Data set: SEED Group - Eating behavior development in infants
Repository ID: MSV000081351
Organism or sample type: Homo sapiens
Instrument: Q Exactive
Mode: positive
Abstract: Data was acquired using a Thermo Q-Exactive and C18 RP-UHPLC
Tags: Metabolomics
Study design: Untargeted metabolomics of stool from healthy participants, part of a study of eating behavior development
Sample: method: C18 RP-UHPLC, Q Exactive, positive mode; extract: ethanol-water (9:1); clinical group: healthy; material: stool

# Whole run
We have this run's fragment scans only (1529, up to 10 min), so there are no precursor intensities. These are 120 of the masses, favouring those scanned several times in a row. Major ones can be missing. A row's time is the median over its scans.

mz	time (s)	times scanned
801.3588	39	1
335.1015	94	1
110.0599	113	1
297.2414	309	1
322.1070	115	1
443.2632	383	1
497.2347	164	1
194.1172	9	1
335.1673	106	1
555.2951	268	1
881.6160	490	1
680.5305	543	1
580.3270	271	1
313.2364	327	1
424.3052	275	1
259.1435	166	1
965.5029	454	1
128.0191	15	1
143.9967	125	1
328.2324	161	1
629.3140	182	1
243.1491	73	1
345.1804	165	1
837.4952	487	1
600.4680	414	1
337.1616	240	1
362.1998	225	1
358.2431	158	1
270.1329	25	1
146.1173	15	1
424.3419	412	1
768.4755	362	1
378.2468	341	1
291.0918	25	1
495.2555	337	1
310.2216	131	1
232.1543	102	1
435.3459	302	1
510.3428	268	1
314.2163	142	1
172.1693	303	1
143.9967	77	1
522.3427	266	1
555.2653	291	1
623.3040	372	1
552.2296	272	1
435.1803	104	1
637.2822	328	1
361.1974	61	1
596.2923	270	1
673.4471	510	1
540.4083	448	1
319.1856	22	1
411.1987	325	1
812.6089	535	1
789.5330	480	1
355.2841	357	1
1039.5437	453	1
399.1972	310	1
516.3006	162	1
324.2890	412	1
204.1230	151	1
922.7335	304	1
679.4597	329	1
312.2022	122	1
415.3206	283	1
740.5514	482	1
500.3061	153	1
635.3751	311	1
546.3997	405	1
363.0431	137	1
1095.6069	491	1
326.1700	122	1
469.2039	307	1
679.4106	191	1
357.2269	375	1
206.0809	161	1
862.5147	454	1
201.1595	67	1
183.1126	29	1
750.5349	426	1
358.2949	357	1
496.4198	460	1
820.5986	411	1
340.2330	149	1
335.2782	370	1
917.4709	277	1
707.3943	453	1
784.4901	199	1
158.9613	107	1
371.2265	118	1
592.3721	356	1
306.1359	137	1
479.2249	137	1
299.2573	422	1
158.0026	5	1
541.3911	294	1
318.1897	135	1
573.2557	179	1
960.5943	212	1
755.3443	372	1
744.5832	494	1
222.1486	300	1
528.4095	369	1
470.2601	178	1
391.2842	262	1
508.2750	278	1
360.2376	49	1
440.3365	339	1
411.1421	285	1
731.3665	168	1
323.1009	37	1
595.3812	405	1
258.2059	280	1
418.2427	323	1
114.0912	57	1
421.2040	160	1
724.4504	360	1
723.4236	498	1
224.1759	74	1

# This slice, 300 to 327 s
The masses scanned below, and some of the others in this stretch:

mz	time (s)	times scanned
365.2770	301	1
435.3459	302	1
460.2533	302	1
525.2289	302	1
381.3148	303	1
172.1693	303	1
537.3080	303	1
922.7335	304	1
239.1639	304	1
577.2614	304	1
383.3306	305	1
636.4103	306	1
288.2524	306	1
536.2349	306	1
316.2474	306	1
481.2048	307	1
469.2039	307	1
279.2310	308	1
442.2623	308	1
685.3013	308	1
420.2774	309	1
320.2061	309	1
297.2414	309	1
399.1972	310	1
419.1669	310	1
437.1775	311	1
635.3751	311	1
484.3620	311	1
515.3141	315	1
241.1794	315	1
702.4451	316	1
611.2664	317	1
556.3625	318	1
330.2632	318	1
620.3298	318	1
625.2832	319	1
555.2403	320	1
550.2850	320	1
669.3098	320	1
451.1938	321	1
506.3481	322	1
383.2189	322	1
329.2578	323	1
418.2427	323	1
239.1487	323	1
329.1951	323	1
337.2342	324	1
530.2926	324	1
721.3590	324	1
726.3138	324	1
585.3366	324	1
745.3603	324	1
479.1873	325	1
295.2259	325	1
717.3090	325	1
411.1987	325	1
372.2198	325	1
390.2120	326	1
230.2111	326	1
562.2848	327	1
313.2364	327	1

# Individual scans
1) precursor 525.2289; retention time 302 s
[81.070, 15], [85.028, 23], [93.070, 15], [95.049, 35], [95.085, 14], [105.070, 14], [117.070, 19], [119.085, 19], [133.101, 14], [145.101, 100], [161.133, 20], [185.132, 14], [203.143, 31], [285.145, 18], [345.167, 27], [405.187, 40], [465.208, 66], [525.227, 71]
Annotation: Precursor loses C2H4O2 to 465.208, C6H12O6 to 345.167. Low-mass fragments fit 161.133 C12H17+, 145.101 C11H13+, 119.085 C9H11+, 117.070 C9H9+, 105.070 C8H9+, 95.085 C7H11+, 95.049 C6H7O+, 93.070 C7H9+, 85.028 C4H5O2+, 81.070 C6H9+. Tentative formulas, best first: C21H37N2O13+ 0.48. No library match.

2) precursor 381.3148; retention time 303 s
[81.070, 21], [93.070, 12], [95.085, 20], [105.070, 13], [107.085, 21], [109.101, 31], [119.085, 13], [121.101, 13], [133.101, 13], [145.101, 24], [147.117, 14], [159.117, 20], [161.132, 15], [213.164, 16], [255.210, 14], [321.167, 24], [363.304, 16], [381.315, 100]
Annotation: The ion is C27H41O+. Confidence 1.00. Class: Steroids and steroid derivatives.
Peak formulas, by exact mass: m/z 381.315 C27H41O+ (precursor); m/z 363.304 C27H39+ (loss of H2O); m/z 255.210 C19H27+; m/z 213.164 C16H21+; m/z 161.132 C12H17+; m/z 159.117 C12H15+; m/z 147.117 C11H15+; m/z 145.101 C11H13+; m/z 121.101 C9H13+; m/z 119.085 C9H11+; m/z 109.101 C8H13+; m/z 107.085 C8H11+; m/z 105.070 C8H9+; m/z 95.085 C7H11+; m/z 93.070 C7H9+; m/z 81.070 C6H9+

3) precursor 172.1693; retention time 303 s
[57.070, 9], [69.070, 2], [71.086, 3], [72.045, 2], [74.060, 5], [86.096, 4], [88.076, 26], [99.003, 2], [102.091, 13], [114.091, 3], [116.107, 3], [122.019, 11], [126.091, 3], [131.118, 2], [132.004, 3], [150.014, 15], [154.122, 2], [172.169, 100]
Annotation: [M+H]+ of C10H21NO; best candidate, uncertain: Decanamide, CCCCCCCCCC(N)=O. Confidence 0.66.
Structure candidates for C10H21NO [M+H]+, most likely first: Decanamide, CCCCCCCCCC(N)=O (66%); none of these (34%)
Peak formulas, by exact mass: m/z 172.169 C10H22NO+ (precursor); m/z 116.107 C6H14NO+ (loss of C4H8); m/z 114.091 C6H12NO+ (loss of C4H10); m/z 102.091 C5H12NO+ (loss of C5H10); m/z 88.076 C4H10NO+ (loss of C6H12); m/z 86.096 C5H12N+ (loss of C5H10O); m/z 74.060 C3H8NO+ (loss of C7H14); m/z 72.045 C3H6NO+; m/z 71.086 C5H11+; m/z 69.070 C5H9+; m/z 57.070 C4H9+

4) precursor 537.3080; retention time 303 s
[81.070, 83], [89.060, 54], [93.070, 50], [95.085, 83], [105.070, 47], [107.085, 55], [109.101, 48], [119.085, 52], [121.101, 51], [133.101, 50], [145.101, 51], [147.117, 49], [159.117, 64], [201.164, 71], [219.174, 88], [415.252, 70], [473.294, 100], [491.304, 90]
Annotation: Ion formula probably C29H45O9+. A better scan would help confirm this. Confidence 0.89.
Peak formulas, by exact mass: m/z 219.174 C15H23O+; m/z 201.164 C15H21+; m/z 159.117 C12H15+; m/z 147.117 C11H15+; m/z 145.101 C11H13+; m/z 121.101 C9H13+; m/z 119.085 C9H11+; m/z 109.101 C8H13+; m/z 107.085 C8H11+; m/z 105.070 C8H9+; m/z 95.085 C7H11+; m/z 93.070 C7H9+; m/z 89.060 C4H9O2+; m/z 81.070 C6H9+

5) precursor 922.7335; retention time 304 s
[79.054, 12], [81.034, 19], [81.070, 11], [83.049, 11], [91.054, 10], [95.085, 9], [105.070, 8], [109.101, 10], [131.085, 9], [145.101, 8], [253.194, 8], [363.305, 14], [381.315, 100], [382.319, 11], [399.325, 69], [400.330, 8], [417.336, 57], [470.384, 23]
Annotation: [2M+NH4]+ of C27H48O5; probably 5beta-cholestane-3alpha,7alpha,12alpha,24,26-pentol, CC(CO)C(O)CCC(C)C1CCC2C3C(O)CC4CC(O)CCC4(C)C3CC(O)C12C or a near isomer. This ion alone may not settle the call. Confidence 0.71.
Peak formulas, by exact mass: m/z 470.384 C27H52NO5+; m/z 417.336 C27H45O3+; m/z 399.325 C27H43O2+; m/z 381.315 C27H41O+; m/z 363.305 C27H39+; m/z 253.194 C19H25+; m/z 145.101 C11H13+; m/z 131.085 C10H11+; m/z 109.101 C8H13+; m/z 105.070 C8H9+; m/z 95.085 C7H11+; m/z 91.054 C7H7+; m/z 83.049 C5H7O+; m/z 81.070 C6H9+; m/z 81.034 C5H5O+; m/z 79.054 C6H7+

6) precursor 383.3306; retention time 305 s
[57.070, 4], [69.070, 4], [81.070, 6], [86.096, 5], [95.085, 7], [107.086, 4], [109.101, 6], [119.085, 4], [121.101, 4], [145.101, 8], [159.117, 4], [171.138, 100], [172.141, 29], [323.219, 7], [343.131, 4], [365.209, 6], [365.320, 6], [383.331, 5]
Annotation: The ion is C27H43O+. Some main peaks are unassigned, so the spectrum may be mixed.

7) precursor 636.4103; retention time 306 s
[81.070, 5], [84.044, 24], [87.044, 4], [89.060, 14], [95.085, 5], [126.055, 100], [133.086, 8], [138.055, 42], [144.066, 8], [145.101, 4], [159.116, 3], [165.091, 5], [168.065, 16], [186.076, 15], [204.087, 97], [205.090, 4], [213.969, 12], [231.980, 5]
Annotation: Low-mass fragments fit 144.066 C6H10NO3+, 138.055 C7H8NO2+, 126.055 C6H8NO2+, 89.060 C4H9O2+, 84.044 C4H6NO+, 81.070 C6H9+. Possible markers: 84.044 (glutamate or glutamine fragment). Formula: undetermined. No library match.

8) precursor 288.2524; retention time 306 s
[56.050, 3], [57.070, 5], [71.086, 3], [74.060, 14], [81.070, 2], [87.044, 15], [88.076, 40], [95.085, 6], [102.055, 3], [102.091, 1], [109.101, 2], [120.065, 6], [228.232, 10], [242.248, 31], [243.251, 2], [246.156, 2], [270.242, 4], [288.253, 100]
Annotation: Likely formula C16H33NO3 ([M+H]+, ion C16H34NO3+). Confidence 0.95.
Structure candidates for C16H33NO3 [M+H]+, most likely first: 2-[dodecyl(2-hydroxyethyl)amino]acetic acid, CCCCCCCCCCCCN(CCO)CC(=O)O (25%); none of these (75%)
Peak formulas, by exact mass: m/z 288.253 C16H34NO3+ (precursor); m/z 270.242 C16H32NO2+ (loss of H2O); m/z 242.248 C15H32NO+ (loss of CH2O2); m/z 228.232 C14H30NO+ (loss of C2H4O2); m/z 120.065 C4H10NO3+; m/z 109.101 C8H13+; m/z 102.055 C4H8NO2+; m/z 95.085 C7H11+; m/z 88.076 C4H10NO+; m/z 87.044 C4H7O2+; m/z 81.070 C6H9+; m/z 74.060 C3H8NO+; m/z 71.086 C5H11+; m/z 57.070 C4H9+; m/z 56.050 C3H6N+

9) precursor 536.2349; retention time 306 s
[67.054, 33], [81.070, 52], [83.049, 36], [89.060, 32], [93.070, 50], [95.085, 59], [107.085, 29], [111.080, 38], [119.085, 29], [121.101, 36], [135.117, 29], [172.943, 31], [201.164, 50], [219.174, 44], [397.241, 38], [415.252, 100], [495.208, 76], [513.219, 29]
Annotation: Low-mass fragments fit 135.117 C10H15+, 121.101 C9H13+, 119.085 C9H11+, 111.080 C7H11O+, 107.085 C8H11+, 95.085 C7H11+, 93.070 C7H9+, 89.060 C4H9O2+, 83.049 C5H7O+, 81.070 C6H9+, 67.054 C5H7+. Possible markers: 89.060 (polyethylene glycol unit). Formula: undetermined. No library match.

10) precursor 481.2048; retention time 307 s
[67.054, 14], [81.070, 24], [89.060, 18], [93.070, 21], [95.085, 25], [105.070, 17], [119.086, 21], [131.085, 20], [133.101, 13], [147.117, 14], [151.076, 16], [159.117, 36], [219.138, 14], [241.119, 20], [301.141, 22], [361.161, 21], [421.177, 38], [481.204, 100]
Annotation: Likely formula C22H34O10 ([M+Na]+, ion C22H34NaO10+). Confidence 0.81.
Peak formulas, by exact mass: m/z 481.204 C22H34NaO10+ (precursor); m/z 361.161 C18H26NaO6+; m/z 301.141 C16H22NaO4+; m/z 241.119 C14H18NaO2+; m/z 219.138 C14H19O2+; m/z 159.117 C12H15+; m/z 151.076 C9H11O2+; m/z 147.117 C11H15+; m/z 131.085 C10H11+; m/z 119.086 C9H11+; m/z 105.070 C8H9+; m/z 95.085 C7H11+; m/z 93.070 C7H9+; m/z 89.060 C4H9O2+; m/z 81.070 C6H9+; m/z 67.054 C5H7+

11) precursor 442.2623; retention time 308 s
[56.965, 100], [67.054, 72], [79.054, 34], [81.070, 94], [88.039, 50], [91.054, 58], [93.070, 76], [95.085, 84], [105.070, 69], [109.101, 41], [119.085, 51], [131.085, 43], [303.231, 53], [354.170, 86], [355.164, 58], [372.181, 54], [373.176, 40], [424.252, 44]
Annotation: Likely formula C23H39NO5S ([M+H]+, ion C23H40NO5S+). Confidence 0.77.
Peak formulas, by exact mass: m/z 424.252 C23H38NO4S+ (loss of H2O); m/z 303.231 C20H31O2+; m/z 131.085 C10H11+; m/z 119.085 C9H11+; m/z 109.101 C8H13+; m/z 105.070 C8H9+; m/z 95.085 C7H11+; m/z 93.070 C7H9+; m/z 91.054 C7H7+; m/z 88.039 C3H6NO2+; m/z 81.070 C6H9+; m/z 79.054 C6H7+; m/z 67.054 C5H7+

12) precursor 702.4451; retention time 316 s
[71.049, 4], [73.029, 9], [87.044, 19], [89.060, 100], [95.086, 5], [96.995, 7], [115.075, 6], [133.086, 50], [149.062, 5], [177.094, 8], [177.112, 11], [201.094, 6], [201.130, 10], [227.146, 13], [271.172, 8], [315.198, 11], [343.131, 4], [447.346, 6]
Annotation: Low-mass fragments fit 115.075 C6H11O2+, 95.086 C7H11+, 89.060 C4H9O2+, 87.044 C4H7O2+, 73.029 C3H5O2+. Possible markers: 89.060 (polyethylene glycol unit). Formula: undetermined. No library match.

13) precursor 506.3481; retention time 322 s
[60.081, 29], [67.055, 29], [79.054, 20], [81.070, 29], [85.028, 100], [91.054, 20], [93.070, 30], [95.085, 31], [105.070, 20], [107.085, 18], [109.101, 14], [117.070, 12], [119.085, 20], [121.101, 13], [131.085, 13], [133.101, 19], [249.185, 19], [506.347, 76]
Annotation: A weak lead: CAR 22:5;O2, C29H47NO6, [M+H]+. Confidence 0.58.
Peak formulas, by exact mass: m/z 506.347 C29H48NO6+ (precursor); m/z 249.185 C16H25O2+; m/z 131.085 C10H11+; m/z 121.101 C9H13+; m/z 119.085 C9H11+; m/z 117.070 C9H9+; m/z 109.101 C8H13+; m/z 107.085 C8H11+; m/z 105.070 C8H9+; m/z 95.085 C7H11+; m/z 93.070 C7H9+; m/z 91.054 C7H7+; m/z 85.028 C4H5O2+; m/z 81.070 C6H9+; m/z 79.054 C6H7+; m/z 67.055 C5H7+; m/z 60.081 C3H10N+

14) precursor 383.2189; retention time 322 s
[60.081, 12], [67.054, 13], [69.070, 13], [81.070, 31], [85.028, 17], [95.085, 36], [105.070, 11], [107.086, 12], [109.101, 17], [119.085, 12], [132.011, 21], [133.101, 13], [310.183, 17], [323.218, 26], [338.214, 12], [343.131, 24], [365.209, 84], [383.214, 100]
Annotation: Precursor loses H2O to 365.209. Low-mass fragments fit 119.085 C9H11+, 109.101 C8H13+, 107.086 C8H11+, 105.070 C8H9+, 95.085 C7H11+, 85.028 C4H5O2+, 81.070 C6H9+, 69.070 C5H9+, 67.054 C5H7+, 60.081 C3H10N+. Possible markers: 85.028 (the acylcarnitine marker). Tentative formulas, best first: C19H31N2O6+ 0.08. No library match.

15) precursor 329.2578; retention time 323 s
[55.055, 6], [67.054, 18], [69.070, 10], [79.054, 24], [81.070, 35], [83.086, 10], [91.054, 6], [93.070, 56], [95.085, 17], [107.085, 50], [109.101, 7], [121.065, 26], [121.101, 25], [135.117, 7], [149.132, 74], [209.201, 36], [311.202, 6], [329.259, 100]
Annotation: Ion formula probably C21H33N2O+. Confidence 0.53.
Peak formulas, by exact mass: m/z 329.259 C21H33N2O+ (precursor); m/z 209.201 C13H25N2+; m/z 149.132 C11H17+; m/z 135.117 C10H15+; m/z 121.101 C9H13+; m/z 121.065 C8H9O+; m/z 109.101 C8H13+; m/z 107.085 C8H11+; m/z 95.085 C7H11+; m/z 93.070 C7H9+; m/z 91.054 C7H7+; m/z 83.086 C6H11+; m/z 81.070 C6H9+; m/z 79.054 C6H7+; m/z 69.070 C5H9+; m/z 67.054 C5H7+; m/z 55.055 C4H7+

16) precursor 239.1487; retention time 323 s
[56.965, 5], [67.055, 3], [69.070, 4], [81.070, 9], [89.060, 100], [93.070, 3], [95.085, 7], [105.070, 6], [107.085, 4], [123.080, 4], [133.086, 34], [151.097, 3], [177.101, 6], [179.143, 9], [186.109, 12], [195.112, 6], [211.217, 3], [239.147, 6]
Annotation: Likely pentaethylene glycol, OCCOCCOCCOCCOCCO (C10H22O6, [M+H]+). Confidence 0.79.
Structure candidates for C10H22O6 [M+H]+, most likely first: pentaethylene glycol, OCCOCCOCCOCCOCCO (79%); none of these (21%)
Peak formulas, by exact mass: m/z 239.147 C10H23O6+ (precursor); m/z 105.070 C8H9+; m/z 95.085 C7H11+; m/z 89.060 C4H9O2+ (piece *CCOCCO); m/z 81.070 C6H9+; m/z 69.070 C5H9+

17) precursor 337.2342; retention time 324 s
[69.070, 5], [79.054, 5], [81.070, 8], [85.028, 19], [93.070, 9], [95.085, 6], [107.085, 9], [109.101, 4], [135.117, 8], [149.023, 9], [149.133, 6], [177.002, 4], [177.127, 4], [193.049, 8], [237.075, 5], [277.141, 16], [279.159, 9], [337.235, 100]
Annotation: Likely formula C18H34O4 ([M+Na]+, ion C18H34NaO4+). Confidence 0.88.
Peak formulas, by exact mass: m/z 337.235 C18H34NaO4+ (precursor); m/z 177.127 C12H17O+; m/z 149.133 C11H17+; m/z 135.117 C10H15+; m/z 109.101 C8H13+; m/z 107.085 C8H11+; m/z 95.085 C7H11+; m/z 93.070 C7H9+; m/z 85.028 C4H5O2+; m/z 81.070 C6H9+; m/z 79.054 C6H7+; m/z 69.070 C5H9+

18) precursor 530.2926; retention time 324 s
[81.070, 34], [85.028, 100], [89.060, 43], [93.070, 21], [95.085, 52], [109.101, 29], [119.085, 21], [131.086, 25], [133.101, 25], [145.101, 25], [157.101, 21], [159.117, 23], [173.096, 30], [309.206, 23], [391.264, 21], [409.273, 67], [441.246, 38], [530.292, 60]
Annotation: Low-mass fragments fit 159.117 C12H15+, 157.101 C12H13+, 145.101 C11H13+, 131.086 C10H11+, 119.085 C9H11+, 109.101 C8H13+, 95.085 C7H11+, 93.070 C7H9+, 89.060 C4H9O2+, 85.028 C4H5O2+, 81.070 C6H9+. Possible markers: 89.060 (polyethylene glycol unit). Formula: undetermined. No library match.

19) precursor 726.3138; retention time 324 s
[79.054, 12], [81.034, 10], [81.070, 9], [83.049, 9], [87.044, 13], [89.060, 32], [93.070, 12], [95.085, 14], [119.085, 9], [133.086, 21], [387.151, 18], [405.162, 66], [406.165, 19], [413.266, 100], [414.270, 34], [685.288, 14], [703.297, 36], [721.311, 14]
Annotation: Low-mass fragments fit 119.085 C9H11+, 95.085 C7H11+, 93.070 C7H9+, 89.060 C4H9O2+, 87.044 C4H7O2+, 83.049 C5H7O+, 81.070 C6H9+, 81.034 C5H5O+, 79.054 C6H7+. Possible markers: 89.060 (polyethylene glycol unit). Formula: undetermined. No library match.

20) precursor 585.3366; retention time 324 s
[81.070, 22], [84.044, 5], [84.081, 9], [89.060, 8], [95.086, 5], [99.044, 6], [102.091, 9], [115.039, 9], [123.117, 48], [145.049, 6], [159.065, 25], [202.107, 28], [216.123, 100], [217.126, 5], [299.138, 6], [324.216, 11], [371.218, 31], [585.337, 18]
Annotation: Ion formula probably C29H49N2O10+. Confidence 0.58.
Peak formulas, by exact mass: m/z 585.337 C29H49N2O10+ (precursor); m/z 371.218 C18H31N2O6+; m/z 324.216 C18H30NO4+; m/z 299.138 C17H19N2O3+; m/z 216.123 C10H18NO4+; m/z 202.107 C9H16NO4+; m/z 159.065 C7H11O4+; m/z 145.049 C6H9O4+; m/z 123.117 C9H15+; m/z 115.039 C5H7O3+; m/z 102.091 C5H12NO+; m/z 99.044 C5H7O2+; m/z 95.086 C7H11+; m/z 89.060 C4H9O2+; m/z 84.081 C5H10N+; m/z 84.044 C4H6NO+; m/z 81.070 C6H9+

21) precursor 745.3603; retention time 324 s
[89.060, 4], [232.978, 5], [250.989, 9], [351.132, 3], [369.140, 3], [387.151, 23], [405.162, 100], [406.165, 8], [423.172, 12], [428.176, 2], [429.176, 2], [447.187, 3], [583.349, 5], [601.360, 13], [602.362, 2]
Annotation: Ion formula probably C36H57O16+. A better scan would help confirm this. Confidence 0.80.
Peak formulas, by exact mass: m/z 601.360 C31H53O11+; m/z 583.349 C31H51O10+; m/z 423.172 C14H31O14+; m/z 387.151 C14H27O12+

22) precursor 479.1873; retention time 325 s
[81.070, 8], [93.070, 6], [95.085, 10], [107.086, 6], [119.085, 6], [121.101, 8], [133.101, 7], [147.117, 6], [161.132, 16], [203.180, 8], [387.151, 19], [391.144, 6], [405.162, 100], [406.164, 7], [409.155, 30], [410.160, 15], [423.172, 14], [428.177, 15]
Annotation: Low-mass fragments fit 161.132 C12H17+, 147.117 C11H15+, 121.101 C9H13+, 119.085 C9H11+, 107.086 C8H11+, 95.085 C7H11+, 93.070 C7H9+, 81.070 C6H9+. Formula: undetermined. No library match.

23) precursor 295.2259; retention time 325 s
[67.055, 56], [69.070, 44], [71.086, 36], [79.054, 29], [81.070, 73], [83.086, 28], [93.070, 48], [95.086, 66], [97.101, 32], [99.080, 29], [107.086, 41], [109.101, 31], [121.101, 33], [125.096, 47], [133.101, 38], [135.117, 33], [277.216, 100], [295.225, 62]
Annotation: Precursor loses H2O to 277.216. Low-mass fragments fit 135.117 C10H15+, 125.096 C8H13O+, 121.101 C9H13+, 109.101 C8H13+, 107.086 C8H11+, 99.080 C6H11O+, 97.101 C7H13+, 95.086 C7H11+, 93.070 C7H9+, 83.086 C6H11+, 81.070 C6H9+, 79.054 C6H7+, 71.086 C5H11+, 69.070 C5H9+, 67.055 C5H7+. Formula: undetermined. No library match.

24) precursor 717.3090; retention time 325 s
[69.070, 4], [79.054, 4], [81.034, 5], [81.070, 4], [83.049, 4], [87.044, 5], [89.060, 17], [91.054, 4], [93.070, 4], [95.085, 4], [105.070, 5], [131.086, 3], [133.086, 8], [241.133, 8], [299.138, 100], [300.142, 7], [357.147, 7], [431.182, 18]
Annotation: Low-mass fragments fit 89.060 C4H9O2+, 81.034 C5H5O+. Possible markers: 89.060 (polyethylene glycol unit). Formula: undetermined. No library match.

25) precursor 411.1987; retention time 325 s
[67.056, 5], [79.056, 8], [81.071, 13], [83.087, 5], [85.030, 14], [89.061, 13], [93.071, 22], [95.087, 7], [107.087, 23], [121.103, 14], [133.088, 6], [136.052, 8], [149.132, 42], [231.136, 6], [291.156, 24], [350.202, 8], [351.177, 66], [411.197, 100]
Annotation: Likely formula C19H32O8 ([M+Na]+, ion C19H32NaO8+). This ion alone may not settle the call. Confidence 0.87.
Peak formulas, by exact mass: m/z 411.197 C19H32NaO8+ (precursor); m/z 351.177 C17H28NaO6+ (loss of C2H4O2); m/z 291.156 C15H24NaO4+; m/z 231.136 C13H20NaO2+; m/z 149.132 C11H17+; m/z 136.052 C8H8O2+•

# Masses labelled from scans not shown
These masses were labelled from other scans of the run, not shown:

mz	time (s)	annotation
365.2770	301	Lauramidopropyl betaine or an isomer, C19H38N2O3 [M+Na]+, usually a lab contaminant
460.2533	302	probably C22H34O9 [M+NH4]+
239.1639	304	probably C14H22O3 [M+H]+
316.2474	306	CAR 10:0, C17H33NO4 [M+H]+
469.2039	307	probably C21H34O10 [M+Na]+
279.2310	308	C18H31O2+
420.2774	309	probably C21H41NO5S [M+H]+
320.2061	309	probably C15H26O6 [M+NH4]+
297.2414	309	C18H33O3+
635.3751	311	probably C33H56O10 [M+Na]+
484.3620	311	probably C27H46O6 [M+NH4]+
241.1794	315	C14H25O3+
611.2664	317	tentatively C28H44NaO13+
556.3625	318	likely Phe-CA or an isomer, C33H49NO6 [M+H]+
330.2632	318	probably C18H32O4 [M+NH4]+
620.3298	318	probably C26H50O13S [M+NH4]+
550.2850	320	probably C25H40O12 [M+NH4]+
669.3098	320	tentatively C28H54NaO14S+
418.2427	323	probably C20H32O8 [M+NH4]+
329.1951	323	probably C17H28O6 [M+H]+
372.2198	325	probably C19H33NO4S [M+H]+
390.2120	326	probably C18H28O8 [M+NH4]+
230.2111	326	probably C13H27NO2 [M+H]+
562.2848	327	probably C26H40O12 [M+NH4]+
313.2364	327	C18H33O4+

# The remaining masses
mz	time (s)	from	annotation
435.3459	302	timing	probably [M+H-H2O]+ of the molecule that gives 922.7335 (C27H48O5)
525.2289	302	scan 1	unknown
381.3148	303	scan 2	C27H41O+
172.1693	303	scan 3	tentatively Decanamide, C10H21NO [M+H]+
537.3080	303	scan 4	tentatively C29H45O9+
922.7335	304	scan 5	likely 5beta-cholestane-3alpha,7alpha,12alpha,24,26-pentol or an isomer, C27H48O5 [2M+NH4]+
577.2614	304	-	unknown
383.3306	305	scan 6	probably C27H43O+ (the spectrum may be mixed)
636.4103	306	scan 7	unknown
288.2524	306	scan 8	probably C16H33NO3 [M+H]+
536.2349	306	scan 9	unknown
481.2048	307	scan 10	probably C22H34O10 [M+Na]+
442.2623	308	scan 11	probably C23H39NO5S [M+H]+
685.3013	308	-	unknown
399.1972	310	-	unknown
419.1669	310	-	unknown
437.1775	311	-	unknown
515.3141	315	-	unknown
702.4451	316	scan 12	unknown
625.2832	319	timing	probably [M+Na]+ of the molecule that gives 620.3298 (C26H50O13S)
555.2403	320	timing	probably [M+Na]+ of the molecule that gives 550.2850 (C25H40O12)
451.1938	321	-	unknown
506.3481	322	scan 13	tentatively CAR 22:5;O2, C29H47NO6 [M+H]+
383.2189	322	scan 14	unknown
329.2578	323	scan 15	tentatively C21H33N2O+
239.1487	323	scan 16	likely pentaethylene glycol, C10H22O6 [M+H]+, usually a lab contaminant
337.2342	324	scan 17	probably C18H34O4 [M+Na]+
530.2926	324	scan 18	unknown
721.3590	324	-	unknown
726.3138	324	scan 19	unknown
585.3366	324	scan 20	tentatively C29H49N2O10+
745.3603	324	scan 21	tentatively C36H57O16+
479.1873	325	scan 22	unknown
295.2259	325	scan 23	unknown
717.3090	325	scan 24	unknown
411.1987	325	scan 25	probably C19H32O8 [M+Na]+

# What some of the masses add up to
- At 304 s, 2 masses probably come from one molecule, likely 5beta-cholestane-3alpha,7alpha,12alpha,24,26-pentol or an isomer (C27H48O5): 922.7335 [2M+NH4]+ and 435.3459 [M+H-H2O]+.
- At 318 s, 2 masses probably come from one molecule, C26H50O13S: 620.3298 [M+NH4]+ and 625.2832 [M+Na]+.
- At 320 s, 2 masses probably come from one molecule, C25H40O12: 550.2850 [M+NH4]+ and 555.2403 [M+Na]+.